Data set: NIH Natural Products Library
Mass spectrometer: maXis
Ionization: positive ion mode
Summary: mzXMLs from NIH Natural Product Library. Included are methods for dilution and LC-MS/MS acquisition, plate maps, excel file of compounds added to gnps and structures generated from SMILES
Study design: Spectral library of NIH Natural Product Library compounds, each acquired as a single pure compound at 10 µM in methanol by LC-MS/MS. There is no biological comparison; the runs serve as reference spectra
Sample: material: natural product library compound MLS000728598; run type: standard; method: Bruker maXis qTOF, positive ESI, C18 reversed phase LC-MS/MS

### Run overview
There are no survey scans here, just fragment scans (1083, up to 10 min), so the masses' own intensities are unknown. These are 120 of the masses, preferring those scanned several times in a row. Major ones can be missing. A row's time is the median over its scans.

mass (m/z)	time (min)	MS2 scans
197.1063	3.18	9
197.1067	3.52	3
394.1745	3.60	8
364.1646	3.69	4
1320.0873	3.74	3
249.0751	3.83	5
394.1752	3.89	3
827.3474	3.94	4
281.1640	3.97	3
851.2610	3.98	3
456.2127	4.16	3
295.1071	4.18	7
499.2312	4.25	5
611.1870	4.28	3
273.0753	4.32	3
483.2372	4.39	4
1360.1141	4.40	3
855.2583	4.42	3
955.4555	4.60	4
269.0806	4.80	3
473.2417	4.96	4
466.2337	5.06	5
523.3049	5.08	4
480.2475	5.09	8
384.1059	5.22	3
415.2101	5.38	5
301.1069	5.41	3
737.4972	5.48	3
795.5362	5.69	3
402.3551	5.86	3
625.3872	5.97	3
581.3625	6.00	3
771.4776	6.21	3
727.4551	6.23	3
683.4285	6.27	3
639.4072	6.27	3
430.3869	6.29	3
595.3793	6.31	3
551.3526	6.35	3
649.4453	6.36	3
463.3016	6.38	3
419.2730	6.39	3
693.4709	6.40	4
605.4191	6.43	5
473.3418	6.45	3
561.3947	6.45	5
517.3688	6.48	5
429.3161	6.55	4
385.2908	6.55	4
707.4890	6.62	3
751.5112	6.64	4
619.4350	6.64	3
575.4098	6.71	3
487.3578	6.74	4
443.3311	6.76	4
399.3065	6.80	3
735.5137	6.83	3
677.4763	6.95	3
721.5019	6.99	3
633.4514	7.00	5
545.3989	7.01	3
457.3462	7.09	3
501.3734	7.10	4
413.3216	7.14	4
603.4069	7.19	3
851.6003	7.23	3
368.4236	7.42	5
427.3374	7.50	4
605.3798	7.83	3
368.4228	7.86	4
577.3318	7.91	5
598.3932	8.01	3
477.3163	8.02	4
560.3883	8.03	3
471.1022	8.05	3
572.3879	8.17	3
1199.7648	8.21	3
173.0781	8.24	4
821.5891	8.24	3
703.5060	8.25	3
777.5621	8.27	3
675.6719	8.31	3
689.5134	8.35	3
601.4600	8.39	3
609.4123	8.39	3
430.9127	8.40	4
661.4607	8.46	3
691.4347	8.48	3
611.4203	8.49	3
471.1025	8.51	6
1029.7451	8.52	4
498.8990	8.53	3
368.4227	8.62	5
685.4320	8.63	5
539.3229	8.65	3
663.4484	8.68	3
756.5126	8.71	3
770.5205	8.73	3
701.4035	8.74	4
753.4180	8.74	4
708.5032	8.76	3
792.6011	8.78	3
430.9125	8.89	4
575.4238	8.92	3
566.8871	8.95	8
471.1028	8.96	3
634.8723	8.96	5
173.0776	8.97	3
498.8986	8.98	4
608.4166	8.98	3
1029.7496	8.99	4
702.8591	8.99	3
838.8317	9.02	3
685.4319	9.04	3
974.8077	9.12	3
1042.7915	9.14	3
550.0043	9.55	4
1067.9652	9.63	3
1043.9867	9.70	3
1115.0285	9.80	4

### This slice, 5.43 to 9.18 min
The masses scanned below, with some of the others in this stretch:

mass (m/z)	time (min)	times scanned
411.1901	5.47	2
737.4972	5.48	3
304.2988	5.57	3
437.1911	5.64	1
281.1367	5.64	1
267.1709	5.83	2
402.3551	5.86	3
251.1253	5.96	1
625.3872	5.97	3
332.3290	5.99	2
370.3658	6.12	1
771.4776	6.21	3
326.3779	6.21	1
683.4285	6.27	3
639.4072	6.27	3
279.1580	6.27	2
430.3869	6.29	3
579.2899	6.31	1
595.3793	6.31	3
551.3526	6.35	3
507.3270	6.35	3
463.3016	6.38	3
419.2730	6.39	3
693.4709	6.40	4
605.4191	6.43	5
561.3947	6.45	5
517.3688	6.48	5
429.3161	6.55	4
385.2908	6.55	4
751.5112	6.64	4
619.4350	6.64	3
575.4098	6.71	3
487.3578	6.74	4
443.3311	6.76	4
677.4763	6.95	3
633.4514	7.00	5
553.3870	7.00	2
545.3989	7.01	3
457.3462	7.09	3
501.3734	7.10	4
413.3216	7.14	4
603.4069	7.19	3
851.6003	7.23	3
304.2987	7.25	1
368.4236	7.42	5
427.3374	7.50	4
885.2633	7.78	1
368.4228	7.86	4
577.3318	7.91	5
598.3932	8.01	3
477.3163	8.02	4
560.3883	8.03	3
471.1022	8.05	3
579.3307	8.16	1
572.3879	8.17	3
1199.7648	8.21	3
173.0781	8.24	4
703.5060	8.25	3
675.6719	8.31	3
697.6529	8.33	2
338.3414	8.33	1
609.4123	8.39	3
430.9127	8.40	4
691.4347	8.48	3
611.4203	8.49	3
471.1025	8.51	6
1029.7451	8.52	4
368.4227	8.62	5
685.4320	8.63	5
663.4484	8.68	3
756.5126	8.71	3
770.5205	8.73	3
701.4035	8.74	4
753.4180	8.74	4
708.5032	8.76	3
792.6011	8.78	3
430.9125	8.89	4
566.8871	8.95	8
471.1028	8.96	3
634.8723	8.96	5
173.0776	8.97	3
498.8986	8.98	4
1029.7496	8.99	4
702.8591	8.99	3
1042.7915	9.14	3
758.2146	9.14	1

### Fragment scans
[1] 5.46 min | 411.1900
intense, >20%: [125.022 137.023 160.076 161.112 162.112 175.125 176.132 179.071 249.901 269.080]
Ion formula C23H27N2O5+; adduct and structure open. This scan alone may not settle the call.

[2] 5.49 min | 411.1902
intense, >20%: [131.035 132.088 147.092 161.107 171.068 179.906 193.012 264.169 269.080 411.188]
[M+H]+ of C23H26N2O5; a weak lead is CC1(C)CC(=O)c2c(O)cc(OCC(=O)N3CCN(c4ccccc4)CC3)cc2O1 or something close to it. This scan alone may not settle the call.
Candidates for C23H26N2O5 [M+H]+, with the chance of each: 0.35 CC1(C)CC(=O)c2c(O)cc(OCC(=O)N3CCN(c4ccccc4)CC3)cc2O1 | 0.65 something else

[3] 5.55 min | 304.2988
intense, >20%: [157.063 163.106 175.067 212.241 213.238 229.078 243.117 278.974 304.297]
Ion formula probably C21H38N+. Some main peaks are unassigned, so the spectrum may be mixed.

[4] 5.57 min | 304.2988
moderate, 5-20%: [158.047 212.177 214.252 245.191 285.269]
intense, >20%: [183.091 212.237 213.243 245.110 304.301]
Fragments: 214.252 C14H32N+, 212.237 C14H30N+. Ion formula probably C21H38N+.

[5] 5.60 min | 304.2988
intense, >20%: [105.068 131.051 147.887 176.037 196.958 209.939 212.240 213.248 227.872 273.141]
Ion formula C21H38N+; adduct and structure open. This scan alone may not settle the call. Some main peaks are unassigned, so the spectrum may be mixed.

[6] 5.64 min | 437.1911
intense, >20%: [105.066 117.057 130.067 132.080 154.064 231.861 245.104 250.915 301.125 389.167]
Ion formula probably C24H30NaO6+. Another ion of the same compound would help confirm this. Some main peaks are unassigned, so the spectrum may be mixed.

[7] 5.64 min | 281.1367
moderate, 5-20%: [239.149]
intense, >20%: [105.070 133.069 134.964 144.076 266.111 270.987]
Ion formula probably C15H21O5+. This scan alone may not settle the call. Some main peaks are unassigned, so the spectrum may be mixed.

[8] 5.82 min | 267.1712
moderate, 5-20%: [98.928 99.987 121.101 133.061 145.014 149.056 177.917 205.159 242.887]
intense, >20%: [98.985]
Assigned ions: 121.101 C9H13+, 98.985 H4O4P+. Ion C12H28O4P+, likely [M+H]+ of C12H27O4P; structure open. Likely class: Organic phosphoric acids and derivatives.
Candidates for C12H27O4P [M+H]+, with the chance of each: 0.43 Tributyl phosphate, CCCCOP(=O)(OCCCC)OCCCC | 0.04 Triisobutyl phosphate, CC(C)COP(=O)(OCC(C)C)OCC(C)C | 0.53 something else

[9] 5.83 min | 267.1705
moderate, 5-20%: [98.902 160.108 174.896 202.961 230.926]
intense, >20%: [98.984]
Ion C12H28O4P+, likely [M+H]+ of C12H27O4P; structure open. Likely class: Organic phosphoric acids and derivatives.
Candidates for C12H27O4P [M+H]+, with the chance of each: 0.19 Tributyl phosphate, CCCCOP(=O)(OCCCC)OCCCC | 0.04 Triisobutyl phosphate, CC(C)COP(=O)(OCC(C)C)OCC(C)C | 0.77 something else

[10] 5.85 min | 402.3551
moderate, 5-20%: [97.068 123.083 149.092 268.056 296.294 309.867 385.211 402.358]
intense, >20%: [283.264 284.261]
Ion formula probably C23H48NO4+. This scan alone may not settle the call.

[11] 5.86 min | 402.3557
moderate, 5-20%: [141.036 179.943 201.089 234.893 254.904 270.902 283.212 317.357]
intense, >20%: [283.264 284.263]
Ion formula probably C23H48NO4+. This scan alone may not settle the call. Some main peaks are unassigned, so the spectrum may be mixed.

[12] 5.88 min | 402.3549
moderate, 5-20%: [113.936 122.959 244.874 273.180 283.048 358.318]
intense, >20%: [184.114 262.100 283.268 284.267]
Ion formula probably C23H48NO4+. This scan alone may not settle the call. Some main peaks are unassigned, so the spectrum may be mixed.

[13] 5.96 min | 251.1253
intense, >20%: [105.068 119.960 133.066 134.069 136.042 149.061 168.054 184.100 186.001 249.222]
Losses from the precursor: C6H10O4 to 105.068. Ion formula probably C14H19O4+. This scan alone may not settle the call. Some main peaks are unassigned, so the spectrum may be mixed.

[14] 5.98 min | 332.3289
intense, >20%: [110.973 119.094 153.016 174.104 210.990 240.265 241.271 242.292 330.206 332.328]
Ion formula probably C23H42N+. Some main peaks are unassigned, so the spectrum may be mixed.

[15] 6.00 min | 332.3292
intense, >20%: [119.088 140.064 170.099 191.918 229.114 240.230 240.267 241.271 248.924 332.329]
[M]+ of C23H42N; a weak lead is Benzyl-dimethyl-tetradecylammonium, CCCCCCCCCCCCCC[N+](C)(C)Cc1ccccc1 or something close to it. Some main peaks are unassigned, so the spectrum may be mixed.

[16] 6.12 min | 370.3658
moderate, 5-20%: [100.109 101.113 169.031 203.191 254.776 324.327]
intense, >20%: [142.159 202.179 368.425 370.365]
Losses from the precursor: C2H6O to 324.327. Ion formula probably C23H48NO2+.

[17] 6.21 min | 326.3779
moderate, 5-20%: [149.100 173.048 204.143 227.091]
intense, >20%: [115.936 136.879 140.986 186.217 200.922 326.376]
Ion formula probably C22H48N+. Some main peaks are unassigned, so the spectrum may be mixed.

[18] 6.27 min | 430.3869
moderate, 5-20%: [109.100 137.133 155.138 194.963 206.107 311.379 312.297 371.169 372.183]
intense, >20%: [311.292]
Ion formula probably C25H52NO4+. This scan alone may not settle the call.

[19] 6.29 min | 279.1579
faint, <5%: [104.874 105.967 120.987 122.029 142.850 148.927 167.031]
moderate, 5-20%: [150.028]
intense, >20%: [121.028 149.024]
Ion C16H23O4+, likely [M+H]+ of C16H22O4; structure open.
Candidates for C16H22O4 [M+H]+, with the chance of each: 0.21 Diisobutyl phthalate, CC(C)COC(=O)c1ccccc1C(=O)OCC(C)C | 0.09 Dibutyl phthalate, CCCCOC(=O)c1ccccc1C(=O)OCCCC | 0.09 Octyl hydrogen phthalate, CCCCCCCCOC(=O)c1ccccc1C(=O)O | 0.61 something else

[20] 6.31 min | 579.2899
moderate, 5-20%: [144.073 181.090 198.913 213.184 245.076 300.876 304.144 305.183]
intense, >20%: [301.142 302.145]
Elutes with scan 19, and together they fit one molecule, C16H22O4, as [M+H]+ there and [2M+Na]+ here. The ion is then C32H44NaO8+.

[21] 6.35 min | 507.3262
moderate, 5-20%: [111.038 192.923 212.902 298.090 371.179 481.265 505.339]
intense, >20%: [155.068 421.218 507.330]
Ion formula probably C29H47O7+. This scan alone may not settle the call.

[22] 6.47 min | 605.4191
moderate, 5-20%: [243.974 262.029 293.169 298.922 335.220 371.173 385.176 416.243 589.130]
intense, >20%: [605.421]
Ion formula probably C30H62NaO10+. Another ion of the same compound would help confirm this.

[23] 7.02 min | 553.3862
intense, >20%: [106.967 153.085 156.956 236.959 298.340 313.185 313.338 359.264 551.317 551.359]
Ion formula probably C33H54NaO5+. Another ion of the same compound would help confirm this. Some main peaks are unassigned, so the spectrum may be mixed.

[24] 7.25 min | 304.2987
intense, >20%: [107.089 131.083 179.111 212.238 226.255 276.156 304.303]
Losses from the precursor: C6H6 to 226.255. Assigned product ions: 226.255 C15H32N+, 212.238 C14H30N+. Ion formula probably C21H38N+.

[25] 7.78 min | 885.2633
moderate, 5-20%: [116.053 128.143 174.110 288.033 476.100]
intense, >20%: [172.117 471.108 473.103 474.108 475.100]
Low-mass fragments fit 128.143 C8H18N+. No confident formula. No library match.

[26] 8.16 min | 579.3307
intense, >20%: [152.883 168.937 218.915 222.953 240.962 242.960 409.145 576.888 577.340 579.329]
No confident formula. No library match.

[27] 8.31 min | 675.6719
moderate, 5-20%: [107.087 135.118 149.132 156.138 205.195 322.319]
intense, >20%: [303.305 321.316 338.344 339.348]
Ion formula C44H87N2O2+; adduct and structure open. Likely class: Fatty Acyls.

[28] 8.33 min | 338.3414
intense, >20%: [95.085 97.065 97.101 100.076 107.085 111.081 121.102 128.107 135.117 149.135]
C22H43NO, [M+H]+: FA 22:1 amide or an isomer (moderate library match). Double-bond position and branching are not determined. Compound class: fatty acid amide.

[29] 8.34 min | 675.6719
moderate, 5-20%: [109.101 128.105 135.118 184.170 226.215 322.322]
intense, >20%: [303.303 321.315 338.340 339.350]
Comes out with scan 28, and the two masses fit one molecule, C22H43NO, as [M+H]+ there and [2M+H]+ here. That would make the ion C44H87N2O2+.

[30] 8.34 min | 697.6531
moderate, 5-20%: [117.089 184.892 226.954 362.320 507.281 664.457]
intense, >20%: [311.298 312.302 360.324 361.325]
Elutes with scan 28, and the two masses fit one molecule, C22H43NO, as [M+H]+ there and [2M+Na]+ here. That would make the ion C44H86N2NaO2+.

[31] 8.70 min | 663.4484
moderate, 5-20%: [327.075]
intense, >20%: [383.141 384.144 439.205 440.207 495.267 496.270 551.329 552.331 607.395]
Formula C42H63O4P, ion [M+H]+. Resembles Tris(2,4-di-tert-butylphenyl)phosphate (CC(C)(C)c1ccc(OP(=O)(Oc2ccc(C(C)(C)C)cc2C(C)(C)C)Oc2ccc(C(C)(C)C)cc2C(C)(C)C)c(C(C)(C)C)c1) but not peak for peak; possibly an isomer.

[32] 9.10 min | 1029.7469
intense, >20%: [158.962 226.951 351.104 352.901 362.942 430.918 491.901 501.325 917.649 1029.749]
No confident formula. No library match.

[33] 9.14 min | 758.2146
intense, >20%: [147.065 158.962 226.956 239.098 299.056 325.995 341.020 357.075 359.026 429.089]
Ion formula probably C32H40NO20+.

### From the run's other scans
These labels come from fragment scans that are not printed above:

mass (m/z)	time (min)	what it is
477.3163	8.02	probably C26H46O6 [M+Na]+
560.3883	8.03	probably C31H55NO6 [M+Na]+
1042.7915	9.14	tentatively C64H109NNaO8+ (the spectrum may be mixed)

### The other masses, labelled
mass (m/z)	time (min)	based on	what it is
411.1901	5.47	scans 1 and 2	tentatively CC1(C)CC(=O)c2c(O)cc(OCC(=O)N3CCN(c4ccccc4)CC3)cc2O1 or an isomer, C23H26N2O5 [M+H]+
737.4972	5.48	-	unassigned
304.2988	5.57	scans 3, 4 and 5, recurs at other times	tentatively C21H38N+ (the spectrum may be mixed) (perhaps background, or a peak's tail)
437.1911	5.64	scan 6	tentatively C24H30NaO6+ (the spectrum may be mixed)
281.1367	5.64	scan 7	tentatively C15H21O5+ (the spectrum may be mixed)
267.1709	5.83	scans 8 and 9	probably C12H27O4P [M+H]+
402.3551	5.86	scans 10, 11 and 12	tentatively C23H48NO4+
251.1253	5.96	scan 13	tentatively C14H19O4+ (the spectrum may be mixed)
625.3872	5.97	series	likely a PEG-type polymer or detergent, one of a series 44.026 Da apart in neutral mass
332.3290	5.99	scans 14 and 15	tentatively Benzyl-dimethyl-tetradecylammonium or an isomer, C23H42N [M]+ (the spectrum may be mixed), usually a lab contaminant
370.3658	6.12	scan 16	tentatively C23H48NO2+
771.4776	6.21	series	likely a PEG-type polymer or detergent, one of a series 44.026 Da apart in neutral mass
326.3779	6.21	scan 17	tentatively C22H48N+ (the spectrum may be mixed)
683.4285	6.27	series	likely a PEG-type polymer or detergent, one of a series 44.026 Da apart in neutral mass
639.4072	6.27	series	likely a PEG-type polymer or detergent, one of a series 44.026 Da apart in neutral mass
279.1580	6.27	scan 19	probably C16H22O4 [M+H]+
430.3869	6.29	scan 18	tentatively C25H52NO4+
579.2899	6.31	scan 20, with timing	probably [2M+Na]+ of the molecule that gives 279.1580 (C16H22O4)
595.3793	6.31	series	likely a PEG-type polymer or detergent, one of a series 44.026 Da apart in neutral mass
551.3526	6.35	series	likely a PEG-type polymer or detergent, one of a series 44.026 Da apart in neutral mass
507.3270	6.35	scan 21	tentatively C29H47O7+, in a PEG-type series, so probably a contaminant
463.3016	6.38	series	likely a PEG-type polymer or detergent, one of a series 44.026 Da apart in neutral mass
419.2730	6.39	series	likely a PEG-type polymer or detergent, one of a series 44.026 Da apart in neutral mass
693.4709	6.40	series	likely a PEG-type polymer or detergent, one of a series 44.026 Da apart in neutral mass
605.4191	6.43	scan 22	tentatively C30H62NaO10+, in a PEG-type series, so probably a contaminant
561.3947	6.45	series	likely a PEG-type polymer or detergent, one of a series 44.026 Da apart in neutral mass
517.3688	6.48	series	likely a PEG-type polymer or detergent, one of a series 44.026 Da apart in neutral mass
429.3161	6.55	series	likely a PEG-type polymer or detergent, one of a series 44.026 Da apart in neutral mass
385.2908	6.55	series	likely a PEG-type polymer or detergent, one of a series 44.026 Da apart in neutral mass
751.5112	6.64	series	likely a PEG-type polymer or detergent, one of a series 44.026 Da apart in neutral mass
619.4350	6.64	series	likely a PEG-type polymer or detergent, one of a series 44.026 Da apart in neutral mass
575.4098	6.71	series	likely a PEG-type polymer or detergent, one of a series 44.026 Da apart in neutral mass
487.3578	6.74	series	likely a PEG-type polymer or detergent, one of a series 44.026 Da apart in neutral mass
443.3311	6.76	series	likely a PEG-type polymer or detergent, one of a series 44.026 Da apart in neutral mass
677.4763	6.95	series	likely a PEG-type polymer or detergent, one of a series 44.026 Da apart in neutral mass
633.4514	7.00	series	likely a PEG-type polymer or detergent, one of a series 44.026 Da apart in neutral mass
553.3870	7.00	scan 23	tentatively C33H54NaO5+ (the spectrum may be mixed)
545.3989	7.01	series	likely a PEG-type polymer or detergent, one of a series 44.026 Da apart in neutral mass
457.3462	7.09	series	likely a PEG-type polymer or detergent, one of a series 44.026 Da apart in neutral mass
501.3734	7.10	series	likely a PEG-type polymer or detergent, one of a series 44.026 Da apart in neutral mass
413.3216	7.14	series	likely a PEG-type polymer or detergent, one of a series 44.026 Da apart in neutral mass
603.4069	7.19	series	likely a PEG-type polymer or detergent, one of a series 44.026 Da apart in neutral mass
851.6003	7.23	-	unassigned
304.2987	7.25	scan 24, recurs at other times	tentatively C21H38N+ (perhaps background, or a peak's tail)
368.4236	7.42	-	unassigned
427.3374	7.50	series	likely a PEG-type polymer or detergent, one of a series 44.026 Da apart in neutral mass
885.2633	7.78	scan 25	unassigned
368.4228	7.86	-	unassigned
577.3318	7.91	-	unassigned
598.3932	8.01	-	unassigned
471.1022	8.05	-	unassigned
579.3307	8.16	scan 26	unassigned
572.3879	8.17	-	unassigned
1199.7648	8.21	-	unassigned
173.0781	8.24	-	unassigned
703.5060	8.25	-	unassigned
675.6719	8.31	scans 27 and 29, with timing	probably [2M+H]+ of the molecule that gives 338.3414 (tentatively FA 22:1 amide or an isomer), usually a lab contaminant
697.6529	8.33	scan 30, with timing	probably [2M+Na]+ of the molecule that gives 338.3414 (tentatively FA 22:1 amide or an isomer), usually a lab contaminant
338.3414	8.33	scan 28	tentatively FA 22:1 amide or an isomer, C22H43NO [M+H]+, usually a lab contaminant
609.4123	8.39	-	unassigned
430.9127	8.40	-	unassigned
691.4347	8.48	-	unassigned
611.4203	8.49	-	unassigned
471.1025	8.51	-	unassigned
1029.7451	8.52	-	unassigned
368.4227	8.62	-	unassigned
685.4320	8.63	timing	probably [M+Na]+ of the molecule that gives 663.4484 (tentatively Tris(2,4-di-tert-butylphenyl)phosphate or an isomer), usually a lab contaminant
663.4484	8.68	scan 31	tentatively Tris(2,4-di-tert-butylphenyl)phosphate or an isomer, C42H63O4P [M+H]+, usually a lab contaminant
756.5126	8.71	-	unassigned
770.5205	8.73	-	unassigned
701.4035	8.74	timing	probably [M+K]+ of the molecule that gives 663.4484 (tentatively Tris(2,4-di-tert-butylphenyl)phosphate or an isomer), usually a lab contaminant
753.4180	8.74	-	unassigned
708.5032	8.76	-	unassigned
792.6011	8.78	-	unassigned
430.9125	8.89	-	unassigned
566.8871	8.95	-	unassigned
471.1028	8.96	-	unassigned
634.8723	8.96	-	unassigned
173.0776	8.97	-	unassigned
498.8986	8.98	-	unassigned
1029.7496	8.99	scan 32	unassigned
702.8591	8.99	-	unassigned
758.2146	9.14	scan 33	tentatively C32H40NO20+

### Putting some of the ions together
- At 6.27 min, 2 masses probably come from one molecule, C16H22O4: 279.1580 [M+H]+ and 579.2899 [2M+Na]+.
- At 8.33 min, 3 masses probably come from one molecule, tentatively FA 22:1 amide or an isomer (C22H43NO), usually a lab contaminant: 338.3414 [M+H]+, 675.6719 [2M+H]+ and 697.6529 [2M+Na]+.
- At 8.68 min, 3 masses probably come from one molecule, tentatively Tris(2,4-di-tert-butylphenyl)phosphate or an isomer (C42H63O4P), usually a lab contaminant: 663.4484 [M+H]+, 685.4320 [M+Na]+ and 701.4035 [M+K]+.